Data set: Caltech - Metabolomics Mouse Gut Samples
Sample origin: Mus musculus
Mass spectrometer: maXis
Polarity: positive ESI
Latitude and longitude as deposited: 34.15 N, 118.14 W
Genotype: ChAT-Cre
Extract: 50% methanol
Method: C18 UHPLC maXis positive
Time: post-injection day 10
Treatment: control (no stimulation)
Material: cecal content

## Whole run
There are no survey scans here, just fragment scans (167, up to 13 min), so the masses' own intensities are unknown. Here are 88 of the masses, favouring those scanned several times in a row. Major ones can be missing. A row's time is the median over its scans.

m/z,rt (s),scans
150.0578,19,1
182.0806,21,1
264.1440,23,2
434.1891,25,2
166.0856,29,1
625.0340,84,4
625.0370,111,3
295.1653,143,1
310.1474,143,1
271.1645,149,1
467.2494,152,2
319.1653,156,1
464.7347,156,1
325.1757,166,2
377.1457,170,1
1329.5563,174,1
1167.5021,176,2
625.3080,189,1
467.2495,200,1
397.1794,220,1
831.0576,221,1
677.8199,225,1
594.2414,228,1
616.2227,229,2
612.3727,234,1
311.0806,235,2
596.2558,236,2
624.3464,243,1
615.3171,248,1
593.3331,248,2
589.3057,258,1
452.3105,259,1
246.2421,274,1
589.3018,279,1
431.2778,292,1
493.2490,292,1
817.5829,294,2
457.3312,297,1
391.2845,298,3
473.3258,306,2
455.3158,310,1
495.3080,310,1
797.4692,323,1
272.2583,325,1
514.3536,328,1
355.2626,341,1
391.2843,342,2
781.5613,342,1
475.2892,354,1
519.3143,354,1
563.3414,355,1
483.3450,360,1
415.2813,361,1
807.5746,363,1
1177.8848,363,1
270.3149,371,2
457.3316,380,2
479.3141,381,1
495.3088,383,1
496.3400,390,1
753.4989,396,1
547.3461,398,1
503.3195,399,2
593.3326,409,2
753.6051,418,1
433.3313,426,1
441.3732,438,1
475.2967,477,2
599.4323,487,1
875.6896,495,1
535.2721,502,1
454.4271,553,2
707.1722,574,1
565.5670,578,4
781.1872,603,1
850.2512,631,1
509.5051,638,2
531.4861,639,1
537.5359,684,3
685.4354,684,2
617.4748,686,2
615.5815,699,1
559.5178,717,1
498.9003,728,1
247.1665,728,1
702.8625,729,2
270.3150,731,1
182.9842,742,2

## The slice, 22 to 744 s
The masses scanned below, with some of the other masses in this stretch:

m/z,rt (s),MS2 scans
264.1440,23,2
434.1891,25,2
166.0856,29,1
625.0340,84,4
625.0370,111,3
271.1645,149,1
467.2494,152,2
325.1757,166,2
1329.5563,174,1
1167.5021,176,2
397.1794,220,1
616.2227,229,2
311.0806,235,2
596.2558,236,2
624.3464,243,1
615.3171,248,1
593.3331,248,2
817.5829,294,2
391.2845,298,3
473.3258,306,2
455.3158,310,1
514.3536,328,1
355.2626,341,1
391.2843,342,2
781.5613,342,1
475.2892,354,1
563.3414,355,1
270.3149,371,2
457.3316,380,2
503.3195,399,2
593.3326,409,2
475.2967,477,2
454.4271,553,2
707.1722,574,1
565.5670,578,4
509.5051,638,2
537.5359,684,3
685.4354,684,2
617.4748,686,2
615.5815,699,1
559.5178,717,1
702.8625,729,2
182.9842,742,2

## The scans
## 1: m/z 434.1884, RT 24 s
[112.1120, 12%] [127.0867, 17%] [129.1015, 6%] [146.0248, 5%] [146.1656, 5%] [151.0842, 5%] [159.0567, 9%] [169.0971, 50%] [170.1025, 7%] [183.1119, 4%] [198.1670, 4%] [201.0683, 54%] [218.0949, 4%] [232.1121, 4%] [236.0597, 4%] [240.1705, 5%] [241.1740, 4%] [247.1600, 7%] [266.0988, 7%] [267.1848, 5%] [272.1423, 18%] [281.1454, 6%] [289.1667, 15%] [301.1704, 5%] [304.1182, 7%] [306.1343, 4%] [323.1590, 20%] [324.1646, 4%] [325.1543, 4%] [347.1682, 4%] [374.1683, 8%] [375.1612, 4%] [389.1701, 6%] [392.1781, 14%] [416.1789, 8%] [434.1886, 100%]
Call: Tentative composition C17H32N5O4S2+.
Peak formulas, by exact mass:
- m/z 434.1886 C17H32N5O4S2+ precursor
- m/z 304.1182 C11H20N4O4S+•
- m/z 289.1667 C12H25N4O2S+
- m/z 281.1454 C10H25N4OS2+
- m/z 183.1119 C9H15N2O2+
- m/z 169.0971 C8H13N2O2+
- m/z 129.1015 C6H13N2O+
- m/z 127.0867 C6H11N2O+
- m/z 112.1120 C7H14N+

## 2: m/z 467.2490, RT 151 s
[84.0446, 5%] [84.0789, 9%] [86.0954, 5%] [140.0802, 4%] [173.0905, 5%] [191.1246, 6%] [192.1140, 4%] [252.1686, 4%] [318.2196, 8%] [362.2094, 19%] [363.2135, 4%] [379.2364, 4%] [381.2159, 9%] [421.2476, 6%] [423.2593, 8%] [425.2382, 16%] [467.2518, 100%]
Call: Low-mass fragments fit 173.0905 C7H13N2O3+, 86.0954 C5H12N+, 84.0446 C4H6NO+. Commonly read as 86.0954 (leucine or isoleucine immonium), 84.0446 (glutamate or glutamine fragment), though other structures fit.

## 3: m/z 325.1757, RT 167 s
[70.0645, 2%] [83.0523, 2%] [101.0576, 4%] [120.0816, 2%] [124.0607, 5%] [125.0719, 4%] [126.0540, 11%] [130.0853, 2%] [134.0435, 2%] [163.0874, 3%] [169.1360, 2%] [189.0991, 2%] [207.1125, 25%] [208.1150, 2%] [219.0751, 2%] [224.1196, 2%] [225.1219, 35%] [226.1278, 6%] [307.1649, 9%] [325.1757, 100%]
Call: Tentative composition C16H25N2O5+. The call may need more than this one scan.
Peak formulas, by exact mass:
- m/z 325.1757 C16H25N2O5+ precursor
- m/z 307.1649 C16H23N2O4+
- m/z 225.1219 C11H17N2O3+
- m/z 207.1125 C11H15N2O2+
- m/z 134.0435 C4H8NO4+
- m/z 130.0853 C6H12NO2+
- m/z 126.0540 C6H8NO2+
- m/z 124.0607 C3H10NO4+
- m/z 70.0645 C4H8N+

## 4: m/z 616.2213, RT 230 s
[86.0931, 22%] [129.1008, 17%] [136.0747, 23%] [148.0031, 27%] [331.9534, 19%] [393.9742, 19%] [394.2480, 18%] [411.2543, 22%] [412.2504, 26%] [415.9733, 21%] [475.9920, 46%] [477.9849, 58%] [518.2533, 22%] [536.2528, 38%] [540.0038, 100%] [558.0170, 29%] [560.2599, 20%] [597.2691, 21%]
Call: The ion is C26H43NNaO10S2+. This scan alone may not settle the call. Some main peaks are unassigned, so the spectrum may be mixed.

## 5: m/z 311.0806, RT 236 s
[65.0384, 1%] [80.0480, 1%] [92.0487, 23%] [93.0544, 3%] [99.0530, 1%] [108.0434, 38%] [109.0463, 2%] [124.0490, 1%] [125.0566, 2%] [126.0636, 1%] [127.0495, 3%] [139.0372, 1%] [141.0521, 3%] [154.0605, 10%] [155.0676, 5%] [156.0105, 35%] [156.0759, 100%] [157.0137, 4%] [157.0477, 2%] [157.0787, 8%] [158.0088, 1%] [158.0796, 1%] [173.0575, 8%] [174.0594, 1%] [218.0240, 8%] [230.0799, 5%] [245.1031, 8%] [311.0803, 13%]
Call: [M+H]+ of C12H14N4O4S, probably Sulfadimethoxine, COc1cc(NS(=O)(=O)c2ccc(N)cc2)nc(OC)n1.
Peak formulas, by exact mass:
- m/z 311.0803 C12H15N4O4S+ precursor
- m/z 156.0759 C6H10N3O2+ from *Nc1cc(OC)nc(OC)n1
- m/z 156.0105 C6H6NO2S+ from *S(=O)(=O)c1ccc(N)cc1
- m/z 154.0605 C6H8N3O2+ from *Nc1cc(OC)nc(OC)n1
- m/z 108.0434 C6H6NO+
- m/z 92.0487 C6H6N+ from *c1ccc(N)cc1
Candidates for C12H14N4O4S [M+H]+, with the chance of each:
- Sulfadimethoxine, COc1cc(NS(=O)(=O)c2ccc(N)cc2)nc(OC)n1 79%
- sulphamoprine, COc1cc(OC)nc(NS(=O)(=O)c2ccc(N)cc2)n1 9%
- Sulfadoxine, COc1ncnc(NS(=O)(=O)c2ccc(N)cc2)c1OC 5%
- other 7%

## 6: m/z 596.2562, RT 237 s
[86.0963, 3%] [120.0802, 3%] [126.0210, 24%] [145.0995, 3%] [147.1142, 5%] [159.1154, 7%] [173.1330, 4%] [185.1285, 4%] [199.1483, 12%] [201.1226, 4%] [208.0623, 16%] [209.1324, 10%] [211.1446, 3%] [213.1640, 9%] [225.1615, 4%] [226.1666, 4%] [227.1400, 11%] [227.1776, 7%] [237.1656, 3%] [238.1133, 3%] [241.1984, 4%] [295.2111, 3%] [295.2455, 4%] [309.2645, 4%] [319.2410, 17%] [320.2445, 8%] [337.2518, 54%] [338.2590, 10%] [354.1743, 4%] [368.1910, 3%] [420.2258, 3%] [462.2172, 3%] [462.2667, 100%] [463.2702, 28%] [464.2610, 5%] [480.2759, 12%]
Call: Tentatively 3-Sulfocholyltaurine, CC(CCC(=O)NCCS(=O)(=O)O)C1CCC2C3C(O)CC4CC(OS(=O)(=O)O)CCC4(C)C3CC(O)C12C or a related isomer (C26H45NO10S2, [M+H]+). Class: Steroids and steroid derivatives.
Peak formulas, by exact mass:
- m/z 480.2759 C22H42NO10+
- m/z 464.2610 C25H38NO7+
- m/z 337.2518 C24H33O+
- m/z 319.2410 C24H31+
- m/z 227.1776 C17H23+
- m/z 225.1615 C17H21+
- m/z 208.0623 C7H14NO4S+
- m/z 159.1154 C12H15+
- m/z 126.0210 C2H8NO3S+
Candidates for C26H45NO10S2 [M+H]+, with the chance of each:
- 3-Sulfocholyltaurine, CC(CCC(=O)NCCS(=O)(=O)O)C1CCC2C3C(O)CC4CC(OS(=O)(=O)O)CCC4(C)C3CC(O)C12C 40%
- CC(CCC(=O)NCCS(=O)(=O)O)C1CCC2C3C(OS(=O)(=O)O)CC4CC(O)CCC4(C)C3CC(O)C12C 13%
- CC(CCC(=O)NCCS(=O)(=O)O)C1CCC2C3C(OS(=O)(=O)O)C(O)C4CC(O)CCC4(C)C3CCC12C 6%
- other 41%

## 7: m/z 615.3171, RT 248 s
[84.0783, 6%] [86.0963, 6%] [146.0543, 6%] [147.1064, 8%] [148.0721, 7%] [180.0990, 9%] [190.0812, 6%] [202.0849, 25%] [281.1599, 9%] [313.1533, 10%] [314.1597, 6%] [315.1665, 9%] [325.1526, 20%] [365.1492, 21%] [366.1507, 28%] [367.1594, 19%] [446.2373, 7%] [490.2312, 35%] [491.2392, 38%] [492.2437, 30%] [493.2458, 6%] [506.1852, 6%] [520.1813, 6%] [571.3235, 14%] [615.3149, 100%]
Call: Tentatively Urobilinogen, CCC1=C(C)C(Cc2[nH]c(Cc3[nH]c(CC4NC(=O)C(C)=C4CC)c(C)c3CCC(=O)O)c(CCC(=O)O)c2C)NC1=O (C33H44N4O6, [M+Na]+). Class: Tetrapyrroles and derivatives.
Peak formulas, by exact mass:
- m/z 615.3149 C33H44N4NaO6+ precursor
- m/z 571.3235 C32H44N4NaO4+
- m/z 492.2437 C26H35N3NaO5+
- m/z 446.2373 C25H33N3NaO3+
- m/z 366.1507 C16H22N4O6+•
- m/z 325.1526 C19H21N2O3+
- m/z 315.1665 C16H24N2NaO3+
- m/z 314.1597 C19H21N3Na+
- m/z 202.0849 C12H12NO2+
- m/z 190.0812 C6H12N3O4+
- m/z 180.0990 C8H15NNaO2+
- m/z 148.0721 C7H11NNaO+
- m/z 146.0543 C4H8N3O3+
- m/z 86.0963 C5H12N+
Candidates for C33H44N4O6 [M+Na]+, with the chance of each:
- Urobilinogen, CCC1=C(C)C(Cc2[nH]c(Cc3[nH]c(CC4NC(=O)C(C)=C4CC)c(C)c3CCC(=O)O)c(CCC(=O)O)c2C)NC1=O 58%
- CCC1=C(C)C(Cc2[nH]c(Cc3[nH]c(CC4NC(=O)C(CC)=C4C)c(C)c3CCC(=O)O)c(CCC(=O)O)c2C)NC1=O 5%
- other 37%

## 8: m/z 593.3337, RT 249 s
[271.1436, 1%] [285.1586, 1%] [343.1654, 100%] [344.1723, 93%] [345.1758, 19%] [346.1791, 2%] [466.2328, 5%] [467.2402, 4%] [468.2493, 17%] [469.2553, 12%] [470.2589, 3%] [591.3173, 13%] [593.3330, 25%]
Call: Comes out with scan 7, and the two masses fit one molecule, C33H44N4O6, as [M+Na]+ there and [M+H]+ here. That would make the ion C33H45N4O6+.
Peak formulas, by exact mass:
- m/z 593.3330 C33H45N4O6+ precursor
- m/z 469.2553 C28H37O6+
- m/z 468.2493 C31H34NO3+
- m/z 467.2402 C28H35O6+
- m/z 344.1723 C22H22N3O+
- m/z 343.1654 C22H21N3O+•
Candidates for C33H44N4O6 [M+H]+, with the chance of each:
- CCC1=C(C)C(Cc2[nH]c(C=C3N=C(CC4NC(=O)C(C)C4CC)C(C)=C3CCC(=O)O)c(CCC(=O)O)c2C)NC1=O (in silico) 16%
- other 84%

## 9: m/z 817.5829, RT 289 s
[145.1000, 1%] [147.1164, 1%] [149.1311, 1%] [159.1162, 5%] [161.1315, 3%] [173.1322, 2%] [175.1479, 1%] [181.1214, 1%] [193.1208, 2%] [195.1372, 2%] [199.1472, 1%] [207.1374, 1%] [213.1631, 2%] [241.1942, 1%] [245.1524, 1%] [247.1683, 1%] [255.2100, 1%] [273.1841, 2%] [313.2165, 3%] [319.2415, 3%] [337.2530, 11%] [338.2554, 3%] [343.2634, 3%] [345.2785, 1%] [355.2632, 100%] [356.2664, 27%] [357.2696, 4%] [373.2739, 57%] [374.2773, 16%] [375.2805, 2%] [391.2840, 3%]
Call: The ion is C48H81O10+. This scan alone may not settle the call.

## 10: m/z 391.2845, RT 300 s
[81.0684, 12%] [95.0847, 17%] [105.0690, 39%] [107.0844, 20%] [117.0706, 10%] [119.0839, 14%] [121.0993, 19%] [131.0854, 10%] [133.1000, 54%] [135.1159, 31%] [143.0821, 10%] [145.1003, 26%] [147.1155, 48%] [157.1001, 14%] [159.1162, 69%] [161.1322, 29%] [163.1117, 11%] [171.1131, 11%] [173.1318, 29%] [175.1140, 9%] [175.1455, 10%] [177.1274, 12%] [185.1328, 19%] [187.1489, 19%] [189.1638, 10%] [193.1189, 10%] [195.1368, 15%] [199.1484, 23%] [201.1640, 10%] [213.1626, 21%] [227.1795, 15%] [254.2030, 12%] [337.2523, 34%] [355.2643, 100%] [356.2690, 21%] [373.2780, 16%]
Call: The ion is C24H39O4+. Class: Steroids and steroid derivatives.
Peak formulas, by exact mass:
- m/z 213.1626 C16H21+
- m/z 195.1368 C12H19O2+
- m/z 177.1274 C12H17O+
- m/z 173.1318 C13H17+
- m/z 163.1117 C11H15O+
- m/z 161.1322 C12H17+
- m/z 159.1162 C12H15+
- m/z 157.1001 C12H13+
- m/z 147.1155 C11H15+
- m/z 145.1003 C11H13+
- m/z 135.1159 C10H15+
- m/z 133.1000 C10H13+
- m/z 131.0854 C10H11+
- m/z 119.0839 C9H11+
- m/z 107.0844 C8H11+
- m/z 105.0690 C8H9+
- m/z 95.0847 C7H11+

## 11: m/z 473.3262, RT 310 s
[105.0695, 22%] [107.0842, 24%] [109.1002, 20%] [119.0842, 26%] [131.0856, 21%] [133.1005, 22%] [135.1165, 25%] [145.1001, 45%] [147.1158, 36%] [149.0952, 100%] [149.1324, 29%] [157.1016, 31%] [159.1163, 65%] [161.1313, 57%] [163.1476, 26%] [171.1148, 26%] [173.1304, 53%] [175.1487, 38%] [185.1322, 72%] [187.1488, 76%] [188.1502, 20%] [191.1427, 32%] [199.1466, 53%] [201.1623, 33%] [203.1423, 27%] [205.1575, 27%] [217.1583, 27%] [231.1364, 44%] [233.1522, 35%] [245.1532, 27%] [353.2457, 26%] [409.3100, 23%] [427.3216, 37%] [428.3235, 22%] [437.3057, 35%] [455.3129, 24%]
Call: C29H45O5+; most likely C29H44O5 as [M+H]+. No structure assigned.
Peak formulas, by exact mass:
- m/z 455.3129 C29H43O4+
- m/z 353.2457 C24H33O2+
- m/z 245.1532 C16H21O2+
- m/z 233.1522 C15H21O2+
- m/z 231.1364 C15H19O2+
- m/z 217.1583 C15H21O+
- m/z 205.1575 C14H21O+
- m/z 203.1423 C14H19O+
- m/z 201.1623 C15H21+
- m/z 199.1466 C15H19+
- m/z 191.1427 C13H19O+
- m/z 185.1322 C14H17+
- m/z 163.1476 C12H19+
- m/z 161.1313 C12H17+
- m/z 159.1163 C12H15+
- m/z 149.1324 C11H17+
- m/z 149.0952 C10H13O+
- m/z 147.1158 C11H15+
- m/z 145.1001 C11H13+
- m/z 135.1165 C10H15+
- m/z 133.1005 C10H13+
- m/z 131.0856 C10H11+
- m/z 119.0842 C9H11+
- m/z 109.1002 C8H13+
- m/z 107.0842 C8H11+
- m/z 105.0695 C8H9+

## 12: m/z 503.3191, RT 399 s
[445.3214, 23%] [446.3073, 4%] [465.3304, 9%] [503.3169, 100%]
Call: Tentative composition C24H48NaO9+. This scan alone may not settle the call.

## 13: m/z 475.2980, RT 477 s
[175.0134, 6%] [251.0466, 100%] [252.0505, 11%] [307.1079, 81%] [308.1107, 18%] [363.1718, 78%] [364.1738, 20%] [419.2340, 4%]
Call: C28H44O4P+; most likely C28H43O4P as [M+H]+. No structure assigned.

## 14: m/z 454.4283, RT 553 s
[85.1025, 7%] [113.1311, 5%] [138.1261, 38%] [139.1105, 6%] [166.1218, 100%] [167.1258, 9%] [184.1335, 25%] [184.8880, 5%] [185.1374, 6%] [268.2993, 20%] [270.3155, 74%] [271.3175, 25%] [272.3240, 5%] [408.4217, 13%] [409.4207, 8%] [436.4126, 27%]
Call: Precursor loses CH2O2 to 408.4217. Low-mass fragments fit 166.1218 C10H16NO+.

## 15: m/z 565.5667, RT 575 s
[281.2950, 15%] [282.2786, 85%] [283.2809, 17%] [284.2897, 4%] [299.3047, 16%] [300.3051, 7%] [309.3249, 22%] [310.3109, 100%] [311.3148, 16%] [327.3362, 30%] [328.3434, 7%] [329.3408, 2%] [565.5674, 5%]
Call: The ion is C36H73N2O2+. Class: Fatty Acyls.
Peak formulas, by exact mass:
- m/z 565.5674 C36H73N2O2+ precursor
- m/z 327.3362 C20H43N2O+
- m/z 309.3249 C20H41N2+
- m/z 299.3047 C18H39N2O+
- m/z 282.2786 C18H36NO+

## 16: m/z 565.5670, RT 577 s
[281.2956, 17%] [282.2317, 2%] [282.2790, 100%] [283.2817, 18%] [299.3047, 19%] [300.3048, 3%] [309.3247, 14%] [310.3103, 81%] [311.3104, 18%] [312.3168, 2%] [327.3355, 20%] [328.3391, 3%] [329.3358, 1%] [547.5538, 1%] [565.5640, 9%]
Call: Tentative composition C36H73N2O2+. The call may need more than this one scan.

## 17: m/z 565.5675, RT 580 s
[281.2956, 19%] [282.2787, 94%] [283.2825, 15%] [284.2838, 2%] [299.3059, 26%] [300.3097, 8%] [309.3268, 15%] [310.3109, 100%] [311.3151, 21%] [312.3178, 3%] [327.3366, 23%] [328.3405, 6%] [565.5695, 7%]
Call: Tentative composition C36H73N2O2+. The call may need more than this one scan.

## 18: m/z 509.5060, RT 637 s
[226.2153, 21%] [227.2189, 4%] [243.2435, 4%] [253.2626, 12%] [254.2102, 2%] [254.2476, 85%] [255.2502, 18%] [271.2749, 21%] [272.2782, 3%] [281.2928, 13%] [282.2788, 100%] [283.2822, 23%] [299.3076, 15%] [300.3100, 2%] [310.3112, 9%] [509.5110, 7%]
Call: Tentatively N-[2-(tetradecanoylamino)ethyl]hexadecanamide, CCCCCCCCCCCCCCCC(=O)NCCNC(=O)CCCCCCCCCCCCC or a related isomer (C32H64N2O2, [M+H]+). Class: Fatty Acyls.
Peak formulas, by exact mass:
- m/z 282.2788 C18H36NO+
- m/z 281.2928 C18H37N2+
- m/z 254.2476 C16H32NO+
- m/z 253.2626 C16H33N2+
- m/z 226.2153 C14H28NO+

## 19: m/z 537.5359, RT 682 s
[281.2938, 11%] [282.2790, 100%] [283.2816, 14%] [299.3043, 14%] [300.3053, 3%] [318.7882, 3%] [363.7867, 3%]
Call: Tentative composition C34H69N2O2+. This scan alone may not settle the call.

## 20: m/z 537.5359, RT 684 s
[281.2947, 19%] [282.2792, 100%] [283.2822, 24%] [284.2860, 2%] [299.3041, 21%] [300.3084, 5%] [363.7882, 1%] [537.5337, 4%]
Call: The ion is C34H69N2O2+. This scan alone may not settle the call.

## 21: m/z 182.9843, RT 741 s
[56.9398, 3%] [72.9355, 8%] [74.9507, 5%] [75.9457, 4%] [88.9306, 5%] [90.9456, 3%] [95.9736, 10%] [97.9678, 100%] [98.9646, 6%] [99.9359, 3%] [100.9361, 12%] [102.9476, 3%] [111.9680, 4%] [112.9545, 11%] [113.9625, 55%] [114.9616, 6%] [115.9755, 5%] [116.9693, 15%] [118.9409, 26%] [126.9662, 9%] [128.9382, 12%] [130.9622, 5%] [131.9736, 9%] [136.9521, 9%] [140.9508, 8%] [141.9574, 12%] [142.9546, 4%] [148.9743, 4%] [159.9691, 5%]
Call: Reads as inorganic or metal-containing ion.

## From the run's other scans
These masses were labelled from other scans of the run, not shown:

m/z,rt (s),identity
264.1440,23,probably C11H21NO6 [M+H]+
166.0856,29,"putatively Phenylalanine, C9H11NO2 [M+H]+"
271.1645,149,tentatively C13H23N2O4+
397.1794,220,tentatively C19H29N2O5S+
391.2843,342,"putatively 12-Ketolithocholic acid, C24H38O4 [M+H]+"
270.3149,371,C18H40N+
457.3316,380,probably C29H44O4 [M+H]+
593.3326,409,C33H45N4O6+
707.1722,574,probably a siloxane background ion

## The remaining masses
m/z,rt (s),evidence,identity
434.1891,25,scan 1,tentatively C17H32N5O4S2+
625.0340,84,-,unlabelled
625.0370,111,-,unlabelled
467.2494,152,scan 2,unlabelled
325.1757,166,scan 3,tentatively C16H25N2O5+
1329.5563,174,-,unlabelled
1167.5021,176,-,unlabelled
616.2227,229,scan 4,probably C26H43NNaO10S2+ (the spectrum may be mixed)
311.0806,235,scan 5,"likely Sulfadimethoxine, C12H14N4O4S [M+H]+, often an added standard"
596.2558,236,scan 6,"tentatively 3-Sulfocholyltaurine or an isomer, C26H45NO10S2 [M+H]+"
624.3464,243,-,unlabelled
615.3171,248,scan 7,"tentatively Urobilinogen, C33H44N4O6 [M+Na]+"
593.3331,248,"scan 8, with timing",probably [M+H]+ of the molecule that gives 615.3171 (tentatively Urobilinogen)
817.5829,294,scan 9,probably C48H81O10+
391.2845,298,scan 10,C24H39O4+
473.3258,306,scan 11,probably C29H44O5 [M+H]+
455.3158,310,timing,probably [M+H-H2O]+ of the molecule that gives 473.3258 (C29H44O5)
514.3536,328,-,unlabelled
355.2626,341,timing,probably [M+H-2H2O]+ of the molecule that gives 391.2843 (putatively 12-Ketolithocholic acid)
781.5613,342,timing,probably [2M+H]+ of the molecule that gives 391.2843 (putatively 12-Ketolithocholic acid)
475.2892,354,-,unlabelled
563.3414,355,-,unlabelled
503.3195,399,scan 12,tentatively C24H48NaO9+
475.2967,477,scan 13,probably C28H43O4P [M+H]+
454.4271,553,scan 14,unlabelled
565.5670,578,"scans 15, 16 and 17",C36H73N2O2+
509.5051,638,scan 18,"tentatively N-[2-(tetradecanoylamino)ethyl]hexadecanamide or an isomer, C32H64N2O2 [M+H]+, usually a lab contaminant"
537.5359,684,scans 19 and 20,tentatively C34H69N2O2+
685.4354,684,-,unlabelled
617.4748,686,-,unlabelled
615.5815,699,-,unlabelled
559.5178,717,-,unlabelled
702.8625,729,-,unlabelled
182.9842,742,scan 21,probably an inorganic or metal-containing ion

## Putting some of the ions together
- At 248 s, 2 masses probably come from one molecule, tentatively Urobilinogen (C33H44N4O6): 615.3171 [M+Na]+ and 593.3331 [M+H]+.
- At 306 s, 2 masses probably come from one molecule, C29H44O5: 473.3258 [M+H]+ and 455.3158 [M+H-H2O]+.
- At 342 s, 3 masses probably come from one molecule, putatively 12-Ketolithocholic acid (C24H38O4): 391.2843 [M+H]+, 355.2626 [M+H-2H2O]+ and 781.5613 [2M+H]+.